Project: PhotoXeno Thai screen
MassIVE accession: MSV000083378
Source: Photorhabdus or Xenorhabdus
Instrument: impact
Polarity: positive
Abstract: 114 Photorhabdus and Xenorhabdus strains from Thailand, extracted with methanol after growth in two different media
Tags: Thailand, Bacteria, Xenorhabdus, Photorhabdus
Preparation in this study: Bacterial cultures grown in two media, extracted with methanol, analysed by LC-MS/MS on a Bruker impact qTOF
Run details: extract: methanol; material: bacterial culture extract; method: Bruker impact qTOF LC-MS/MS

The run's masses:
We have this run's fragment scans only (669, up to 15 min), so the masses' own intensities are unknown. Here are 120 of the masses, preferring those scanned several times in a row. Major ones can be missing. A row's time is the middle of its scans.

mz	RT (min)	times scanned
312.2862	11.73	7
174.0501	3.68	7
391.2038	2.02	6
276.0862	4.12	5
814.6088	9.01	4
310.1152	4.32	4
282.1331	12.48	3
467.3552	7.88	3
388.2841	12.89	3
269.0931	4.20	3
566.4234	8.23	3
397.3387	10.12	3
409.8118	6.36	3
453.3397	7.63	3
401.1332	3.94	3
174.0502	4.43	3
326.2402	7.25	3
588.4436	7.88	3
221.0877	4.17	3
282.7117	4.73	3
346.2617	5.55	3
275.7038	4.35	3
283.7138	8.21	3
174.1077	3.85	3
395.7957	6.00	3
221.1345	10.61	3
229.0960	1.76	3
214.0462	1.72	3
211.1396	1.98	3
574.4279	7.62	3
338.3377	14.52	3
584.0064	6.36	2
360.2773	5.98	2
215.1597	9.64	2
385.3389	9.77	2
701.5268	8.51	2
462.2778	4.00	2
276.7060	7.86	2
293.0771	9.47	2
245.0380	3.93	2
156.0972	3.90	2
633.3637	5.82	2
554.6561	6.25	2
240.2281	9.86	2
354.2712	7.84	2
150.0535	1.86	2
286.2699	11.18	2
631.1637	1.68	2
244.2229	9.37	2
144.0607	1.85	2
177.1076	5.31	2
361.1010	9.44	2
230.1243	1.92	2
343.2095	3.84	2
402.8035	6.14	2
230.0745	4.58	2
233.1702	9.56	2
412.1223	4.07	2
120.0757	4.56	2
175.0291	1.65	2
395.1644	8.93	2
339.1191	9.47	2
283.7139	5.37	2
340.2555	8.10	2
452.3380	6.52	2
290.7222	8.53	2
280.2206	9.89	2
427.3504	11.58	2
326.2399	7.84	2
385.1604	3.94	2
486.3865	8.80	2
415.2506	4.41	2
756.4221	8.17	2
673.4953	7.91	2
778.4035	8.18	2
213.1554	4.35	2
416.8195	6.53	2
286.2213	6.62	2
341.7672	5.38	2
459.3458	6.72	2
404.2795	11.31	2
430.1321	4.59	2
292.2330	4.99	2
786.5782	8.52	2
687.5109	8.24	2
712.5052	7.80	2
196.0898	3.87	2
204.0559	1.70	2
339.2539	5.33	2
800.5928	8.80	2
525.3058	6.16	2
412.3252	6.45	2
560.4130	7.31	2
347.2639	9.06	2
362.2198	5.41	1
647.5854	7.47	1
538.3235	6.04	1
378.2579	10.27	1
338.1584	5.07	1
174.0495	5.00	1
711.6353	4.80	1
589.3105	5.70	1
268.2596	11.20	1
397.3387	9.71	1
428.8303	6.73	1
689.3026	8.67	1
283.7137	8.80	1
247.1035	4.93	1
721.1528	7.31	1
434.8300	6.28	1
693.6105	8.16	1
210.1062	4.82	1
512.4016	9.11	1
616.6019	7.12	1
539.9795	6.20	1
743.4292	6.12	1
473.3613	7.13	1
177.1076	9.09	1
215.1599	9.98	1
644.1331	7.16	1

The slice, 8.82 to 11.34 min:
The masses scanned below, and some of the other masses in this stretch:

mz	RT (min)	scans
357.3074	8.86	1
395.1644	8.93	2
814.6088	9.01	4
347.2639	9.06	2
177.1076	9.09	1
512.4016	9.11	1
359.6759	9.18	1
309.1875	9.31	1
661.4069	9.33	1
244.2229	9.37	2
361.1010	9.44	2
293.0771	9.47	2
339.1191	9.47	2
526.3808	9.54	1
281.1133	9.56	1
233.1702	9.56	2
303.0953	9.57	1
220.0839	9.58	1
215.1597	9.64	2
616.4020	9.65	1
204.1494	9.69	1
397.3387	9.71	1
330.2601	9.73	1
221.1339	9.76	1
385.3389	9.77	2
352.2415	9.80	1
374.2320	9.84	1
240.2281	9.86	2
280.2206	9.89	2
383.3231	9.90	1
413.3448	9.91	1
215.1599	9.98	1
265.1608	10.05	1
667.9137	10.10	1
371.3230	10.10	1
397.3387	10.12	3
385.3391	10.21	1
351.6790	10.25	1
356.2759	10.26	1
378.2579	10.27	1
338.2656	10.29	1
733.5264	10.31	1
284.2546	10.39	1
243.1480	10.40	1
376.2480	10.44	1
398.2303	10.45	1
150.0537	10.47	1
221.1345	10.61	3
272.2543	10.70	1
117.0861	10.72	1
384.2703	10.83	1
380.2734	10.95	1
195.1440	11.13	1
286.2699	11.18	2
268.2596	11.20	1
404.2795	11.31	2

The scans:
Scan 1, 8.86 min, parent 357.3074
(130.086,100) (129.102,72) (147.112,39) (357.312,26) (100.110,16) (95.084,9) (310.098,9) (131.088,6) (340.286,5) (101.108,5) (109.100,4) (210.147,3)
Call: Tentatively Lys-C14:0, CCCCCCCCCCCCCC(=O)NC(CCCCN)C(=O)O or a related isomer (C20H40N2O3, [M+H]+). (p = 0.52). Class: Carboxylic acids and derivatives.
Structure candidates for C20H40N2O3 [M+H]+, most likely first:
  Lys-C14:0, CCCCCCCCCCCCCC(=O)NC(CCCCN)C(=O)O (18%)
  other (82%)

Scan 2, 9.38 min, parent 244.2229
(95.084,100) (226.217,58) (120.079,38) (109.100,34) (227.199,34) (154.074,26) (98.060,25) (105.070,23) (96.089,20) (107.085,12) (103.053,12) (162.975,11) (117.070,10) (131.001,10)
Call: Tentative formulas, best first: C14H30NO2+ 0.39.

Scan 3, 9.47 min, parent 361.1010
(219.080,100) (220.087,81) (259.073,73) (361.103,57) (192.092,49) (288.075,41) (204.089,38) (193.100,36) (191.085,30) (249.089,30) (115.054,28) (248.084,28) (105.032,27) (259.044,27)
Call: Ion C20H18NaO5+, likely [M+Na]+ of C20H18O5; structure open. This ion alone may not settle the call. (p = 0.85)

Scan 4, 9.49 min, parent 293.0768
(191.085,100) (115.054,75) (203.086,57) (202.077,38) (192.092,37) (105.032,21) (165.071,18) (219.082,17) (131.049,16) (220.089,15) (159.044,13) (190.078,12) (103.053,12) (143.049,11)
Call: Ion C18H13O4+, likely [M+H]+ of C18H12O4; structure open. A better scan would help confirm this. (p = 0.75).
Structure candidates for C18H12O4 [M+H]+, most likely first:
  O=C1OC(=O)C2C1C1OC2(c2ccccc2)c2ccccc21 (12%)
  Ralfuranone I, O=C(O)C1=C(c2ccccc2)C(=Cc2ccccc2)C(=O)O1 (10%)
  3,6-diphenylcyclohexane-1,2,4,5-tetrone, O=C1C(=O)C(c2ccccc2)C(=O)C(=O)C1c1ccccc1 (3%)
  other (75%)

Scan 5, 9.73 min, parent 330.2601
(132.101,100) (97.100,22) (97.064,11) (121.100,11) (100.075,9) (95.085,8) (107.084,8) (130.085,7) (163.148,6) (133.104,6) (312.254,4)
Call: Ion C18H36NO4+, likely [M+H]+ of C18H35NO4; structure open. (p = 0.91). Class: Carboxylic acids and derivatives.
Structure candidates for C18H35NO4 [M+H]+, most likely first:
  3-hydroxylauroyl leucine, CCCCCCCCCC(O)CC(=O)NC(CC(C)C)C(=O)O (in silico) (18%)
  other (82%)

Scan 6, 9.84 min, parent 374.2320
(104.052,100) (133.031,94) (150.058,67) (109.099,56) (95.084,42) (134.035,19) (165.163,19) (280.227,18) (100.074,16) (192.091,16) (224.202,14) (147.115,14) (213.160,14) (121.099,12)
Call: Fragments with one fitting formula: 165.163 C12H21+. Tentative formulas, best first: C19H36NO4S+ 0.49.

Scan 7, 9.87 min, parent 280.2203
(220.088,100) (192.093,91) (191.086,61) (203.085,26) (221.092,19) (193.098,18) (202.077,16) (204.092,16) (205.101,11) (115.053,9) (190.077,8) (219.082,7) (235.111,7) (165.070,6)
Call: Ion formula probably C15H31NNaO2+. This ion alone may not settle the call. Some main peaks are unassigned, so the spectrum may be mixed.

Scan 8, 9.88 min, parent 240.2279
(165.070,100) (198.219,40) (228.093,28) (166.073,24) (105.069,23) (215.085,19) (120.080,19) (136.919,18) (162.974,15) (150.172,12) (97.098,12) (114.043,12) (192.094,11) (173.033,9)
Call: Neutral losses: C2H2O to 198.219. Ion formula probably C15H30NO+. A better scan would help confirm this. Some main peaks are unassigned, so the spectrum may be mixed.

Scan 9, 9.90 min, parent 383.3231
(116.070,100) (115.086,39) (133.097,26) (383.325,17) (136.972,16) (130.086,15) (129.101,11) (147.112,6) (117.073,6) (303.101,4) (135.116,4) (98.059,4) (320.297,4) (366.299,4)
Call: Ion C22H43N2O3+, likely [M+H]+ of C22H42N2O3; structure open. (p = 0.95) Class: Carboxylic acids and derivatives.

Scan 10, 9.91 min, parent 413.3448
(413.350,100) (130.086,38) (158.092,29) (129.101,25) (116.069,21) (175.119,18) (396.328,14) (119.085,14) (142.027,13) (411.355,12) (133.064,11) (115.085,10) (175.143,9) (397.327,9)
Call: Ion C22H45N4O3+, likely [M+H]+ of C22H44N4O3; structure open. (p = 0.93).
Structure candidates for C22H44N4O3 [M+H]+, most likely first:
  C16:0 N-Acyl Arginine, CCCCCCCCCCCCCCCC(=O)NC(CCCN=C(N)N)C(=O)O (8%)
  CCCCCCCCCCCCCCCC(=O)N(CCCC(N)C(=O)O)C(=N)N (4%)
  other (88%)

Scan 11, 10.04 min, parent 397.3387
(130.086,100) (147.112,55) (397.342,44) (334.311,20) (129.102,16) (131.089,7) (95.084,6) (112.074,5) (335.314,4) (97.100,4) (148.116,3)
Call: Tentatively the lipid FA 17:1 amide of lysine (C23H44N2O3, [M+H]+). (p = 0.60)

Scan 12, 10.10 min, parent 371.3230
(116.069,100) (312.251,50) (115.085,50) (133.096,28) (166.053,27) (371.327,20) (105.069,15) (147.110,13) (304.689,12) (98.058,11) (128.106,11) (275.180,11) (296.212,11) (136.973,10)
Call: The ion is C21H43N2O3+. (p = 0.92)

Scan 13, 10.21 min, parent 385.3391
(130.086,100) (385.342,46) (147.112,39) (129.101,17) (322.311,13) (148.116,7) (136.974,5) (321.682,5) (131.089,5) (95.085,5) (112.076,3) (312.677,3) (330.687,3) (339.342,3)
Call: Tentatively Lys-C16:0, CCCCCCCCCCCCCCCC(=O)NC(CCCCN)C(=O)O or a related isomer (C22H44N2O3, [M+H]+). (p = 0.56) Class: Carboxylic acids and derivatives.

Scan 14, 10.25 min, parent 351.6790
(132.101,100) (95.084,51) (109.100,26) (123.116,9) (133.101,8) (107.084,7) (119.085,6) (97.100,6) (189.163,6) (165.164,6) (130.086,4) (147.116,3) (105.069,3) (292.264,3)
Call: Fragments with one fitting formula: 97.100 C7H13+.

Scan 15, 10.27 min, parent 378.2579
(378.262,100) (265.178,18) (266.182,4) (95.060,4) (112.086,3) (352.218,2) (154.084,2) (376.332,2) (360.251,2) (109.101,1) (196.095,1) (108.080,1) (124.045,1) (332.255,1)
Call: Ion formula probably C20H37NNaO4+. This ion alone may not settle the call. (p = 0.77)

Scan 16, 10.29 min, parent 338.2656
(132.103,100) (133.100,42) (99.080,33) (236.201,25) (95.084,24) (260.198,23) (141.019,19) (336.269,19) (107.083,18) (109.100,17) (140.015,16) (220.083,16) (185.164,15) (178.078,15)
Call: Ion formula probably C20H36NO3+. Some main peaks are unassigned, so the spectrum may be mixed.

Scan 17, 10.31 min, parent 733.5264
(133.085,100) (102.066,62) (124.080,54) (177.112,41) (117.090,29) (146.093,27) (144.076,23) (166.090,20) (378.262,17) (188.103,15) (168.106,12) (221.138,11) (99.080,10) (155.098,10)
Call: Ion C40H74N2NaO8+, likely [2M+Na]+ of C20H37NO4; structure open. (p = 0.88) Class: Carboxylic acids and derivatives. This ion alone may not settle the call.

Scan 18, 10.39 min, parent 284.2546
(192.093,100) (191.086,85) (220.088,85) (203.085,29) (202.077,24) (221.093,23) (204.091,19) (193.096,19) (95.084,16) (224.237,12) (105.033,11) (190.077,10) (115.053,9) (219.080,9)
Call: Ion formula probably C17H34NO2+. A better scan would help confirm this. Some main peaks are unassigned, so the spectrum may be mixed.

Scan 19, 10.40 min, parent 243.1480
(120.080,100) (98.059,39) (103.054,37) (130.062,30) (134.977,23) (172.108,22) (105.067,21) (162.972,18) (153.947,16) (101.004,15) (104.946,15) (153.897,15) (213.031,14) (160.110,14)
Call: Tentative formulas, best first: C15H19N2O+ 0.37.

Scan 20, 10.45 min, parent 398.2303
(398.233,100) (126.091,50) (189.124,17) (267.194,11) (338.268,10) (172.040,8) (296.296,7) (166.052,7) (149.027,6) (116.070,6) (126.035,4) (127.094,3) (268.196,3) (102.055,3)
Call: Ion C19H37NNaO4S+, likely [M+Na]+ of C19H37NO4S; structure open. (p = 0.92). Class: Carboxylic acids and derivatives. A better scan would help confirm this.
Structure candidates for C19H37NO4S [M+Na]+, most likely first:
  3-hydroxytetradecanoyl methionine, CCCCCCCCCCCC(O)CC(=O)NC(CCSC)C(=O)O (in silico) (15%)
  other (85%)

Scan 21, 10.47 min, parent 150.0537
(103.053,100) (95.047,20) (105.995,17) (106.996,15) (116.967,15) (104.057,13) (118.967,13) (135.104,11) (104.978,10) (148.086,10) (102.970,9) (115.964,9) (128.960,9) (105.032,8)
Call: The ion is C8H8NO2+.

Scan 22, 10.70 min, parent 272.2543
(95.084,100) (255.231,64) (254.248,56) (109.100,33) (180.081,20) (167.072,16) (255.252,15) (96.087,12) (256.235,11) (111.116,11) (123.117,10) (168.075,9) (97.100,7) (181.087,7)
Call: Tentatively Myristoyl Ethanolamide, CCCCCCCCCCCCCC(=O)NCCO or a related isomer (C16H33NO2, [M+H]+). (p = 0.58)

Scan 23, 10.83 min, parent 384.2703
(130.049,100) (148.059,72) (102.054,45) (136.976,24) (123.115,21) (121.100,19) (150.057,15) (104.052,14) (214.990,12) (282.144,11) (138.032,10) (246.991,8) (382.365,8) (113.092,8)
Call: Tentatively the lipid FA 16:1 amide of glutamic acid (C21H37NO5, [M+H]+). (p = 0.58)

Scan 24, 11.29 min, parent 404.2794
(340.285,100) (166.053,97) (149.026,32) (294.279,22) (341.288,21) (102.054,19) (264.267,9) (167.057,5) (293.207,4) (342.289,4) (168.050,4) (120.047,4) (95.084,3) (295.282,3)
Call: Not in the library, but it fragments like Met-C16:0 (CCCCCCCCCCCCCCCC(=O)NC(CCSC)C(=O)O) offset by +15.9949 = +O. So [M+H]+ of C21H41NO4S. Suggests an extra oxygen (hydroxylated or oxidized form). The scaffold is a hypothesis.

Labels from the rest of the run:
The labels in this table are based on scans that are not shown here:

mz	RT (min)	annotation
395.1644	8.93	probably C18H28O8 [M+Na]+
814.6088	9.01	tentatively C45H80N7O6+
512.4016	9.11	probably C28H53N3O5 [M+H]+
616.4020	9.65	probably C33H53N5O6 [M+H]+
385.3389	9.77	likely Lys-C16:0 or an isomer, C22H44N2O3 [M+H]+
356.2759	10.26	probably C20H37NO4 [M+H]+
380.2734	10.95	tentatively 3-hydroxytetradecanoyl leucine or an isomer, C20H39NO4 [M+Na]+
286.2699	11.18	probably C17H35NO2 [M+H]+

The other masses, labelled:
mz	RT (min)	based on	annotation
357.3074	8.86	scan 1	tentatively Lys-C14:0 or an isomer, C20H40N2O3 [M+H]+
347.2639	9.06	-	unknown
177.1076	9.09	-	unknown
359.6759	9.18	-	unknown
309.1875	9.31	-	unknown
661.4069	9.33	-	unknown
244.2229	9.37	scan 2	unknown
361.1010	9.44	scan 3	probably C20H18O5 [M+Na]+
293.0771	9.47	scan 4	probably C18H12O4 [M+H]+
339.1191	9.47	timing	probably [M+H]+ of the molecule that gives 361.1010 (C20H18O5)
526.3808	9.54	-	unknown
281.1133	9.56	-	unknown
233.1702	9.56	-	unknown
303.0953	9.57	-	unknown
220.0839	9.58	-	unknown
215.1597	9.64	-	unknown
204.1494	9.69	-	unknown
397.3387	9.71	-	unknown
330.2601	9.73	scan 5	probably C18H35NO4 [M+H]+
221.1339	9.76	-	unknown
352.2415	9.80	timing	probably [M+Na]+ of the molecule that gives 330.2601 (C18H35NO4)
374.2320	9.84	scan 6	unknown
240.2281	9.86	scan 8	tentatively C15H30NO+ (the spectrum may be mixed)
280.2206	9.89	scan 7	tentatively C15H31NNaO2+ (the spectrum may be mixed)
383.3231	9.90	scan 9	probably C22H42N2O3 [M+H]+
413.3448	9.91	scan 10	probably C22H44N4O3 [M+H]+
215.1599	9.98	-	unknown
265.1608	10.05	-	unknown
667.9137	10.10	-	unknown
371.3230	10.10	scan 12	C21H43N2O3+
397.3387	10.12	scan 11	tentatively FA 17:1 amide of lysine, C23H44N2O3 [M+H]+
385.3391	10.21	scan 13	tentatively Lys-C16:0 or an isomer, C22H44N2O3 [M+H]+
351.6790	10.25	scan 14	unknown
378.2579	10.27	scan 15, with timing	probably [M+Na]+ of the molecule that gives 356.2759 (C20H37NO4)
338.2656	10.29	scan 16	tentatively C20H36NO3+ (the spectrum may be mixed)
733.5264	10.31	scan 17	probably C20H37NO4 [2M+Na]+
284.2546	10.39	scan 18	tentatively C17H34NO2+ (the spectrum may be mixed)
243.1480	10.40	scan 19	unknown
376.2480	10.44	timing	probably [M+H]+ of the molecule that gives 398.2303 (C19H37NO4S)
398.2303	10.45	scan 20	probably C19H37NO4S [M+Na]+
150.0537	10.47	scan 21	probably C8H8NO2+
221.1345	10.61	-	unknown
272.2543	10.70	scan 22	tentatively Myristoyl Ethanolamide or an isomer, C16H33NO2 [M+H]+
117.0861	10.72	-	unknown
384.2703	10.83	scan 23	tentatively FA 16:1 amide of glutamic acid, C21H37NO5 [M+H]+
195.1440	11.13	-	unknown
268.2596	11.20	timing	probably [M+H-H2O]+ of the molecule that gives 286.2699 (C17H35NO2)
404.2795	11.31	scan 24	probably C21H41NO4S [M+H]+

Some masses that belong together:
- At 9.44 min, 2 masses probably come from one molecule, C20H18O5: 361.1010 [M+Na]+ and 339.1191 [M+H]+.
- At 9.73 min, 2 masses probably come from one molecule, C18H35NO4: 330.2601 [M+H]+ and 352.2415 [M+Na]+.
- At 10.26 min, 2 masses probably come from one molecule, C20H37NO4: 356.2759 [M+H]+ and 378.2579 [M+Na]+.
- At 10.45 min, 2 masses probably come from one molecule, C19H37NO4S: 398.2303 [M+Na]+ and 376.2480 [M+H]+.
- At 11.18 min, 2 masses probably come from one molecule, C17H35NO2: 286.2699 [M+H]+ and 268.2596 [M+H-H2O]+.